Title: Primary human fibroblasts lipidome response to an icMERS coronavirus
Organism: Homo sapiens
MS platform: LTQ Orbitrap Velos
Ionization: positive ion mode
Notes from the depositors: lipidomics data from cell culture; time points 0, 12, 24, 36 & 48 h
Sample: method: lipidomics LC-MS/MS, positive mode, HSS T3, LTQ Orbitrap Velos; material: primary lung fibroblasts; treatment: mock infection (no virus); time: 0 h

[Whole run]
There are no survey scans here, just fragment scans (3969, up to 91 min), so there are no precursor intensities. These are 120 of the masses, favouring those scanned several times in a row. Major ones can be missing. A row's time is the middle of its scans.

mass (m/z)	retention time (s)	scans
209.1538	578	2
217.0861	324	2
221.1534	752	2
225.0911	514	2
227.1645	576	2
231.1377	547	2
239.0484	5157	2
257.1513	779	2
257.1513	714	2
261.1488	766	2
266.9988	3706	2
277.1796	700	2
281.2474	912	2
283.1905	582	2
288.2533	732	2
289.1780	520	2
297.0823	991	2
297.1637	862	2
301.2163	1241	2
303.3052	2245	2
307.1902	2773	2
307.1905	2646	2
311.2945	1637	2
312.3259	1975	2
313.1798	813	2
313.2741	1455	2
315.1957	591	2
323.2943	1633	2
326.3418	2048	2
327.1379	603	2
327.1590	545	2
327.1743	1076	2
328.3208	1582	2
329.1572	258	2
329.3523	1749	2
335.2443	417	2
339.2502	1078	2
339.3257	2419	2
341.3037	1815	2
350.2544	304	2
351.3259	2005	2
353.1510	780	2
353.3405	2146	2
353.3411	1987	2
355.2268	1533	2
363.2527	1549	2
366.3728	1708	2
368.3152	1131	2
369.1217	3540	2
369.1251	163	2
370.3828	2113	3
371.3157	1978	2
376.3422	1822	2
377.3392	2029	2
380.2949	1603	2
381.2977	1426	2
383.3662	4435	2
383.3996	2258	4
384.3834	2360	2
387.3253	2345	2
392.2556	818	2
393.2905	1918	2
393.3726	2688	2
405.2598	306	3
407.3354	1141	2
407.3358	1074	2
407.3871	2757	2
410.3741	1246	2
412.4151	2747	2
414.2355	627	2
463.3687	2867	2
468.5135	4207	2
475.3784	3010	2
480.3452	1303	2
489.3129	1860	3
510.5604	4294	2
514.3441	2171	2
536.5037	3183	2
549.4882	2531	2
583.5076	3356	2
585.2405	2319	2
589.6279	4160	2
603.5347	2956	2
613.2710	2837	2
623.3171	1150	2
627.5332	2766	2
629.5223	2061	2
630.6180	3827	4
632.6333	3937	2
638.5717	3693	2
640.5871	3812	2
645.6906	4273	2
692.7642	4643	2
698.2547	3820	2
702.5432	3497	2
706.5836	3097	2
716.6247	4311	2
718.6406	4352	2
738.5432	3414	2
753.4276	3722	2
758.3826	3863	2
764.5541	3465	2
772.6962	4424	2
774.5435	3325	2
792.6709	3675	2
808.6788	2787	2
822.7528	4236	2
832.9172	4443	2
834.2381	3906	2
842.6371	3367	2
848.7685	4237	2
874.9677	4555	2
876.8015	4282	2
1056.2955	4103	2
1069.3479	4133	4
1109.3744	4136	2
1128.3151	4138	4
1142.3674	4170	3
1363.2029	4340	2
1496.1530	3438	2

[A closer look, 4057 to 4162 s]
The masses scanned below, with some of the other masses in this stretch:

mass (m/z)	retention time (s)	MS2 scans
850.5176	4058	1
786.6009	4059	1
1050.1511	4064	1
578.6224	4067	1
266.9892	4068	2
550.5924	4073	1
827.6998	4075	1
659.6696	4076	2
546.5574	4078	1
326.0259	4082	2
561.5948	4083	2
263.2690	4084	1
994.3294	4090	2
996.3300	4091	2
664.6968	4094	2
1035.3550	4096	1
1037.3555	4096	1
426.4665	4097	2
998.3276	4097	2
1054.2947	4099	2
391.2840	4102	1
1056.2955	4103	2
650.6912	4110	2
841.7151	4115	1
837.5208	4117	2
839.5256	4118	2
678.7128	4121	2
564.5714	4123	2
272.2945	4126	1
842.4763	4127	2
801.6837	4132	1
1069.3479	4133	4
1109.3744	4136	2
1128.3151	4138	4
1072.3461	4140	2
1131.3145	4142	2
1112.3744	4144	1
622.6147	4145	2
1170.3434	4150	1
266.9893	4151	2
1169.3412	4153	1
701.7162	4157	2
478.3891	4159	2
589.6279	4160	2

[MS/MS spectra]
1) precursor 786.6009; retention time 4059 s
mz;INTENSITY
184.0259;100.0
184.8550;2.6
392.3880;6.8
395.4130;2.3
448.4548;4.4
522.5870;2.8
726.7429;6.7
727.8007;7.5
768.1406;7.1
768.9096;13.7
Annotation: Best ion formula, uncertain: C44H85NO8P+. Some main peaks are unassigned, so the spectrum may be mixed.

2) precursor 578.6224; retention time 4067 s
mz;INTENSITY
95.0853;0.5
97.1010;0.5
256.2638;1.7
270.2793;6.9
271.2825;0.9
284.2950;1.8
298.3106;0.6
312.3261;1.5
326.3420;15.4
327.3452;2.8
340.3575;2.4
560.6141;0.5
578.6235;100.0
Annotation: Tentatively N-octadecylhenicosanamide, CCCCCCCCCCCCCCCCCCCCC(=O)NCCCCCCCCCCCCCCCCCC or a related isomer (C39H79NO, [M+H]+). Estimated probability 0.53. Class: Fatty Acyls.
Candidates for C39H79NO [M+H]+, with the chance of each: N-octadecylhenicosanamide, CCCCCCCCCCCCCCCCCCCCC(=O)NCCCCCCCCCCCCCCCCCC 24% | CCCCCCCCCCCCCCCCCCCCCC(=O)NCCCCCCCCCCCCCCCCC (in silico) 3% | CCCCCCCCCCCCCCCCCCCCCCNC(=O)CCCCCCCCCCCCCCCC (in silico) 3% | something else 70%
Peaks: 256.2638: C16H34NO+ | 270.2793: C17H36NO+ | 284.2950: C18H38NO+ | 298.3106: C19H40NO+ | 312.3261: C20H42NO+ | 326.3420: C21H44NO+ | 340.3575: C22H46NO+ | 578.6235: precursor

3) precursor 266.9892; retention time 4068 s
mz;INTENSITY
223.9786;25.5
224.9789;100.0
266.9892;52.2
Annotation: Reads as inorganic or metal-containing ion. Estimated probability 0.80.

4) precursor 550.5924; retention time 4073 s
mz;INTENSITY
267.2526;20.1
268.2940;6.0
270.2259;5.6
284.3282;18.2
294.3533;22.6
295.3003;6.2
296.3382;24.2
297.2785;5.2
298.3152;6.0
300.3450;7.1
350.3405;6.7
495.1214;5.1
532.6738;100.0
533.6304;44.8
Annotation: The ion is C37H76NO+. This scan alone may not settle the call.

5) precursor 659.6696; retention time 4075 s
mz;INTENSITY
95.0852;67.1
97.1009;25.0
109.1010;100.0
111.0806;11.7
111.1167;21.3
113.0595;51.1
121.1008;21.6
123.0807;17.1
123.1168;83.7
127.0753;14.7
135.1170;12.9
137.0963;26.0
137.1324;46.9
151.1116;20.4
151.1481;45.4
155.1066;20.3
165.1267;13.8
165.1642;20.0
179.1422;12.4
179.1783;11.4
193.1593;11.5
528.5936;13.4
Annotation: Precursor ion composition C45H87O2+; no structure assigned.
Peaks: 95.0852: C7H11+ | 97.1009: C7H13+ | 109.1010: C8H13+ | 111.0806: C7H11O+ | 111.1167: C8H15+ | 113.0595: C6H9O2+ | 121.1008: C9H13+ | 123.0807: C8H11O+ | 123.1168: C9H15+ | 127.0753: C7H11O2+ | 135.1170: C10H15+ | 137.0963: C9H13O+ | 137.1324: C10H17+ | 151.1116: C10H15O+ | 151.1481: C11H19+ | 155.1066: C9H15O2+ | 165.1267: C11H17O+ | 165.1642: C12H21+ | 179.1422: C12H19O+ | 179.1783: C13H23+ | 193.1593: C13H21O+

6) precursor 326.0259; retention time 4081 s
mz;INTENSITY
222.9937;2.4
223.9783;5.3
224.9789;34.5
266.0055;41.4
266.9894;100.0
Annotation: Neutral losses: C2H4O2 to 266.0055. Candidate ion formulas, none certain: C14H7F3NO5+ 0.16.

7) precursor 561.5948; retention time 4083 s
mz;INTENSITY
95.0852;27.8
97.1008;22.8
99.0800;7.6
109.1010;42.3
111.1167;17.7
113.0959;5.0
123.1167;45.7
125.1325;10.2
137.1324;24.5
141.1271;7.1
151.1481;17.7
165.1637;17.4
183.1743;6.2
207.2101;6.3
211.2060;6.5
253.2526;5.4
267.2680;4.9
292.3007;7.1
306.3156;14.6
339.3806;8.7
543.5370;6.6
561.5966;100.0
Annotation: Best ion formula, uncertain: C39H77O+. Estimated probability 0.57.
Candidates for C39H76O [M+H]+, with the chance of each: nonatriacont-30-en-2-one, CCCCCCCCC=CCCCCCCCCCCCCCCCCCCCCCCCCCCCC(C)=O 35% | something else 65%
Peaks: 95.0852: C7H11+ | 97.1008: C7H13+ | 99.0800: C6H11O+ | 109.1010: C8H13+ | 111.1167: C8H15+ | 113.0959: C7H13O+ | 123.1167: C9H15+ | 125.1325: C9H17+ | 137.1324: C10H17+ | 141.1271: C9H17O+ | 151.1481: C11H19+ | 165.1637: C12H21+ | 183.1743: C12H23O+ | 207.2101: C15H27+ | 211.2060: C14H27O+ | 253.2526: C17H33O+ | 267.2680: C18H35O+ | 561.5966: precursor

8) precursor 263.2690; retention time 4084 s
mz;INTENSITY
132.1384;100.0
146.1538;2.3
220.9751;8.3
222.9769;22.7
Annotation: Best ion formula, uncertain: C14H35N2O2+. Estimated probability 0.81.
Peaks: 132.1384: C7H18NO+

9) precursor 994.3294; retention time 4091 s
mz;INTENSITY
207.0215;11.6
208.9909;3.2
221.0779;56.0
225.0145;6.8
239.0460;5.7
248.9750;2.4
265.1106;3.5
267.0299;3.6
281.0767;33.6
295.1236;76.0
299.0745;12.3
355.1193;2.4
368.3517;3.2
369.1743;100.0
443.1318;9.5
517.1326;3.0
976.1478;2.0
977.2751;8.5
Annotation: Reads as siloxane background ion. This scan alone may not settle the call. Estimated probability 0.93.

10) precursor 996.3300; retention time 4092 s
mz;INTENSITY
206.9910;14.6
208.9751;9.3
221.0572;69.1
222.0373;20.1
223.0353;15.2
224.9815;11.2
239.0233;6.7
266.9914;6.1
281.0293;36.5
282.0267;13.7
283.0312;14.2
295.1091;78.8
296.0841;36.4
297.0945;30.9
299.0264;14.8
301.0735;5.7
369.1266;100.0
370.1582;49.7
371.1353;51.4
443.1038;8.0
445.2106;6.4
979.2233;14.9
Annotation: Reads as siloxane background ion. This scan alone may not settle the call. Estimated probability 0.93.

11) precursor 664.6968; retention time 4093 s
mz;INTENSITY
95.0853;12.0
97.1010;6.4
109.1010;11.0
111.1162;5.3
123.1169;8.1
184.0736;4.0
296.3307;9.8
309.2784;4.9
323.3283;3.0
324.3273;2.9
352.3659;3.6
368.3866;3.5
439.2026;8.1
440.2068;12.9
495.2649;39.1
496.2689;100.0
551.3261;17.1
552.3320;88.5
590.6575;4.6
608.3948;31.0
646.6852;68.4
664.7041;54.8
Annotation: C44H90NO2+; most likely C44H89NO2 as [M+H]+. No structure assigned.

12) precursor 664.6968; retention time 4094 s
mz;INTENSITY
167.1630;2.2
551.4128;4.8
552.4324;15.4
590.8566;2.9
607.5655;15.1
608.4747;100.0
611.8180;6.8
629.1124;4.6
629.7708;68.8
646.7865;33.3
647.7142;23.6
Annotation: Best ion formula, uncertain: C44H90NO2+. This scan alone may not settle the call. Some main peaks are unassigned, so the spectrum may be mixed.

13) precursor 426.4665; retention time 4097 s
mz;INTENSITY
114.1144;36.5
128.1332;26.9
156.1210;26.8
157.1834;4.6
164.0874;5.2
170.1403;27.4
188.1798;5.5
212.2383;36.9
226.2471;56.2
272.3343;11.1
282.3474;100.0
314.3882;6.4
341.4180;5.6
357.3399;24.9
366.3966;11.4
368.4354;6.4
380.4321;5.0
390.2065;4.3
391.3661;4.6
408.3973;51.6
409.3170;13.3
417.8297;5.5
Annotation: The ion is C28H60NO+. This scan alone may not settle the call. Some main peaks are unassigned, so the spectrum may be mixed.

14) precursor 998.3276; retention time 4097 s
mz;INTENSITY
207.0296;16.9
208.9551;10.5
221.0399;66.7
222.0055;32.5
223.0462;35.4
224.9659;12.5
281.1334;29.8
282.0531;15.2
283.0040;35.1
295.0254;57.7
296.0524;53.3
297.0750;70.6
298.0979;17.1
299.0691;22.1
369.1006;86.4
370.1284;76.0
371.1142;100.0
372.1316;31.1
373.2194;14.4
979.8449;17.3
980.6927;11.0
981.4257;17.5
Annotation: Reads as siloxane background ion. This scan alone may not settle the call. Estimated probability 0.93.

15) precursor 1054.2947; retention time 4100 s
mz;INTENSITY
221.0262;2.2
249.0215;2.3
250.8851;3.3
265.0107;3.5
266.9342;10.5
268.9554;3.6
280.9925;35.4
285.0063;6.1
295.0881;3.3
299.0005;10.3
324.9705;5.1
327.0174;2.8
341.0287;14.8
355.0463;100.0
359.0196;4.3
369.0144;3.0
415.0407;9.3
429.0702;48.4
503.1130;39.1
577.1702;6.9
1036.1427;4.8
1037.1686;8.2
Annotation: Reads as siloxane background ion. This scan alone may not settle the call. Estimated probability 0.93.

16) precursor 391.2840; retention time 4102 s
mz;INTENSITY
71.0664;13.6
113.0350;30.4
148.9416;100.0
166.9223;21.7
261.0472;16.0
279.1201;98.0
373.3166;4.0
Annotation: Best ion formula, uncertain: C24H39O4+. This scan alone may not settle the call. Some main peaks are unassigned, so the spectrum may be mixed.

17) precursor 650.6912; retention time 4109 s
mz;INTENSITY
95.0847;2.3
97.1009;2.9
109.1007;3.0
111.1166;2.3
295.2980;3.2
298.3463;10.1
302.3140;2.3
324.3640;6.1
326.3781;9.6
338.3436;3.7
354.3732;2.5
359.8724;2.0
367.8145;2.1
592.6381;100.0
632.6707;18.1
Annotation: Reads as inorganic or metal-containing ion. This scan alone may not settle the call. Estimated probability 0.78.

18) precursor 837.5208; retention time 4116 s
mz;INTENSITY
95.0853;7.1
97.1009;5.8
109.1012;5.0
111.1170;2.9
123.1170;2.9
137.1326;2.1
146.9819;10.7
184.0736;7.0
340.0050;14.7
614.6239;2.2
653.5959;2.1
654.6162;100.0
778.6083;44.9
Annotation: Fragments with one fitting formula: 97.1009 C7H13+, 95.0853 C7H11+.

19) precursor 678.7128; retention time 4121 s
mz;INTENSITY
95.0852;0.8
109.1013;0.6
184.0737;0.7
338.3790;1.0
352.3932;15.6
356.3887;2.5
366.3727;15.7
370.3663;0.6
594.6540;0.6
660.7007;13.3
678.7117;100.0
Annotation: Best ion formula, uncertain: C45H92NO2+. This scan alone may not settle the call. Estimated probability 0.74.
Peaks: 95.0852: C7H11+ | 109.1013: C8H13+ | 338.3790: C23H48N+ | 352.3932: C24H50N+ | 356.3887: C23H50NO+ | 366.3727: C24H48NO+ | 660.7007: C45H90NO+ | 678.7117: precursor

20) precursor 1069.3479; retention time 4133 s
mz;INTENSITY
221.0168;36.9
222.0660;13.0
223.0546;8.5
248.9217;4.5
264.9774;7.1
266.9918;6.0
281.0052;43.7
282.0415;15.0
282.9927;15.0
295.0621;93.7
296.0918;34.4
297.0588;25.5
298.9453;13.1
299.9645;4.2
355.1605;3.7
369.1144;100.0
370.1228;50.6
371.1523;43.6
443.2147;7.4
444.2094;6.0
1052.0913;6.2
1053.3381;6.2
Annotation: Reads as siloxane background ion. This scan alone may not settle the call. Estimated probability 0.93.

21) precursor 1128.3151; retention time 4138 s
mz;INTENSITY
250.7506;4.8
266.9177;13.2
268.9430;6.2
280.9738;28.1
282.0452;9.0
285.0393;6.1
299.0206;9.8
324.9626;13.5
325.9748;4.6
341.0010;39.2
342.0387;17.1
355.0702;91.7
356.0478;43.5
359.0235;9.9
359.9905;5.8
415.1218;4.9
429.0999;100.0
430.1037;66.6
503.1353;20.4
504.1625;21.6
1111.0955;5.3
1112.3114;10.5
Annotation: Reads as siloxane background ion. This scan alone may not settle the call. Estimated probability 0.93.

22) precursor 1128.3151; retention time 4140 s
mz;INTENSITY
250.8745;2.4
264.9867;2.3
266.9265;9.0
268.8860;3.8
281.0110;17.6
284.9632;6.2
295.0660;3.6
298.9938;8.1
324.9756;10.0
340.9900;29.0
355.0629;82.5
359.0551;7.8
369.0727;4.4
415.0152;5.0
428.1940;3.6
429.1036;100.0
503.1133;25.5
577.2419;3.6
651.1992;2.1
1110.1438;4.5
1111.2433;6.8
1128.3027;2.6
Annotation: Reads as siloxane background ion. This scan alone may not settle the call. Estimated probability 0.93.

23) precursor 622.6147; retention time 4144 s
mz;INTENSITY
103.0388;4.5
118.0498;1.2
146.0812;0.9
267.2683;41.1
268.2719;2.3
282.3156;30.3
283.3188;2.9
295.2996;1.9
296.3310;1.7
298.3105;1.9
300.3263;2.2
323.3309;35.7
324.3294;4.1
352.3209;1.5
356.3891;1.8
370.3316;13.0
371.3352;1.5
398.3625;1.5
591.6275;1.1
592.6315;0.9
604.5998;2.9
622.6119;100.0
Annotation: Best ion formula, uncertain: C40H80NO3+. This scan alone may not settle the call. Estimated probability 0.69.
Peaks: 103.0388: C4H7O3+ | 267.2683: C18H35O+ | 282.3156: C19H40N+ | 295.2996: C20H39O+ | 296.3310: C20H42N+ | 298.3105: C19H40NO+ | 300.3263: C19H42NO+ | 323.3309: C22H43O+ | 356.3891: C23H50NO+ | 370.3316: C22H44NO3+ | 604.5998: C40H78NO2+ | 622.6119: precursor

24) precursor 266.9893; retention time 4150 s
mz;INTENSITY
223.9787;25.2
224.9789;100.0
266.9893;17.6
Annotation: Reads as inorganic or metal-containing ion. Estimated probability 0.80.

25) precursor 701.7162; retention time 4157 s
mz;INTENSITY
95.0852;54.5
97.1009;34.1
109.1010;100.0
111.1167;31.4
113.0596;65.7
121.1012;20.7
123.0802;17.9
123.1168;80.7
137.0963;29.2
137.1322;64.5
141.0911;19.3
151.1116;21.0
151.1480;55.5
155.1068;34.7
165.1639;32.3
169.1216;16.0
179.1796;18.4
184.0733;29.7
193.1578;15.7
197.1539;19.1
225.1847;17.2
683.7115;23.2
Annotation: Candidate ion formulas, none certain: C48H93O2+ 0.88. Assuming C48H93O2+: peaks explained: 225.1847 C14H25O2+, 197.1539 C12H21O2+, 193.1578 C13H21O+, 179.1796 C13H23+, 169.1216 C10H17O2+, 165.1639 C12H21+, 155.1068 C9H15O2+, 151.1480 C11H19+, 151.1116 C10H15O+, 141.0911 C8H13O2+, 137.1322 C10H17+, 137.0963 C9H13O+, 123.1168 C9H15+, 123.0802 C8H11O+, 121.1012 C9H13+, 113.0596 C6H9O2+, 111.1167 C8H15+, 109.1010 C8H13+, 97.1009 C7H13+, 95.0852 C7H11+.

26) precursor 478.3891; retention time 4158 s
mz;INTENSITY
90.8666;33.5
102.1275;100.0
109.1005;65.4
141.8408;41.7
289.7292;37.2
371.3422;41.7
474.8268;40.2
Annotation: Best ion formula, uncertain: C29H52NO4+.

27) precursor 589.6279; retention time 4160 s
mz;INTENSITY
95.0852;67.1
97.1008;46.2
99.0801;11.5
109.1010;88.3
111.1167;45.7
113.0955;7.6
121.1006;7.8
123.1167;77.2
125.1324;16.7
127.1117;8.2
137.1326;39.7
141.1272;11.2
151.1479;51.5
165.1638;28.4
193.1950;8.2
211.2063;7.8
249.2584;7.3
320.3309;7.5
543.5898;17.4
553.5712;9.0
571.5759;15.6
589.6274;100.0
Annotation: Best ion formula, uncertain: C41H81O+. Estimated probability 0.52.
Peaks: 95.0852: C7H11+ | 97.1008: C7H13+ | 99.0801: C6H11O+ | 109.1010: C8H13+ | 111.1167: C8H15+ | 113.0955: C7H13O+ | 121.1006: C9H13+ | 123.1167: C9H15+ | 125.1324: C9H17+ | 127.1117: C8H15O+ | 137.1326: C10H17+ | 141.1272: C9H17O+ | 151.1479: C11H19+ | 165.1638: C12H21+ | 193.1950: C14H25+ | 211.2063: C14H27O+ | 249.2584: C18H33+ | 589.6274: precursor

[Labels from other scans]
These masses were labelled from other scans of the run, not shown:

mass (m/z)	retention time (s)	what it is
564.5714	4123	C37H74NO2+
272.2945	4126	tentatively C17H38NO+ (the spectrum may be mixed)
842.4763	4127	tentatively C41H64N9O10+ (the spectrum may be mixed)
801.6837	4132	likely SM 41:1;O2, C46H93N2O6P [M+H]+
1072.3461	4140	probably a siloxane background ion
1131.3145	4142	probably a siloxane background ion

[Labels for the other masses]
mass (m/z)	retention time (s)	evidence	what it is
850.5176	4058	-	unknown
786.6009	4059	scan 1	tentatively C44H85NO8P+ (the spectrum may be mixed)
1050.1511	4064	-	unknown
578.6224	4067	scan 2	tentatively N-octadecylhenicosanamide or an isomer, C39H79NO [M+H]+
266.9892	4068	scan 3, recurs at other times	probably an inorganic or metal-containing ion (perhaps background, or a peak's tail)
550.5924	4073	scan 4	probably C37H76NO+
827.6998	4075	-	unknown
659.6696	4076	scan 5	C45H87O2+
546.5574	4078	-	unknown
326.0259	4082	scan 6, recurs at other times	unknown (perhaps background, or a peak's tail)
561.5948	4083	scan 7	tentatively C39H77O+
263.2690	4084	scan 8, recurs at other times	tentatively C14H35N2O2+ (perhaps background, or a peak's tail)
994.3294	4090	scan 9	probably a siloxane background ion
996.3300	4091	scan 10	probably a siloxane background ion
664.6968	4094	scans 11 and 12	probably C44H89NO2 [M+H]+
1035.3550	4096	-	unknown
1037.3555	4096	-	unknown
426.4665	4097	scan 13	probably C28H60NO+ (the spectrum may be mixed)
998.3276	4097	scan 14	probably a siloxane background ion
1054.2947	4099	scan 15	probably a siloxane background ion
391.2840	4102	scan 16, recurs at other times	tentatively C24H39O4+ (the spectrum may be mixed) (perhaps background, or a peak's tail)
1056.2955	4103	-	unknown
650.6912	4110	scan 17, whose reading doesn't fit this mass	unknown
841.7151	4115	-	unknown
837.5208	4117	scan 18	unknown
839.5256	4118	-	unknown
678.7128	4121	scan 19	tentatively C45H92NO2+
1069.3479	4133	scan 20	probably a siloxane background ion
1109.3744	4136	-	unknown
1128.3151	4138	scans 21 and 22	probably a siloxane background ion
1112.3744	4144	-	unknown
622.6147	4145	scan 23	tentatively C40H80NO3+
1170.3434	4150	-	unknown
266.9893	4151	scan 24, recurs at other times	probably an inorganic or metal-containing ion (perhaps background, or a peak's tail)
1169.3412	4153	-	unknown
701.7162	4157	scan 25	unknown
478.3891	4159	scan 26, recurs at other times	tentatively C29H52NO4+ (perhaps background, or a peak's tail)
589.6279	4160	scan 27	tentatively C41H81O+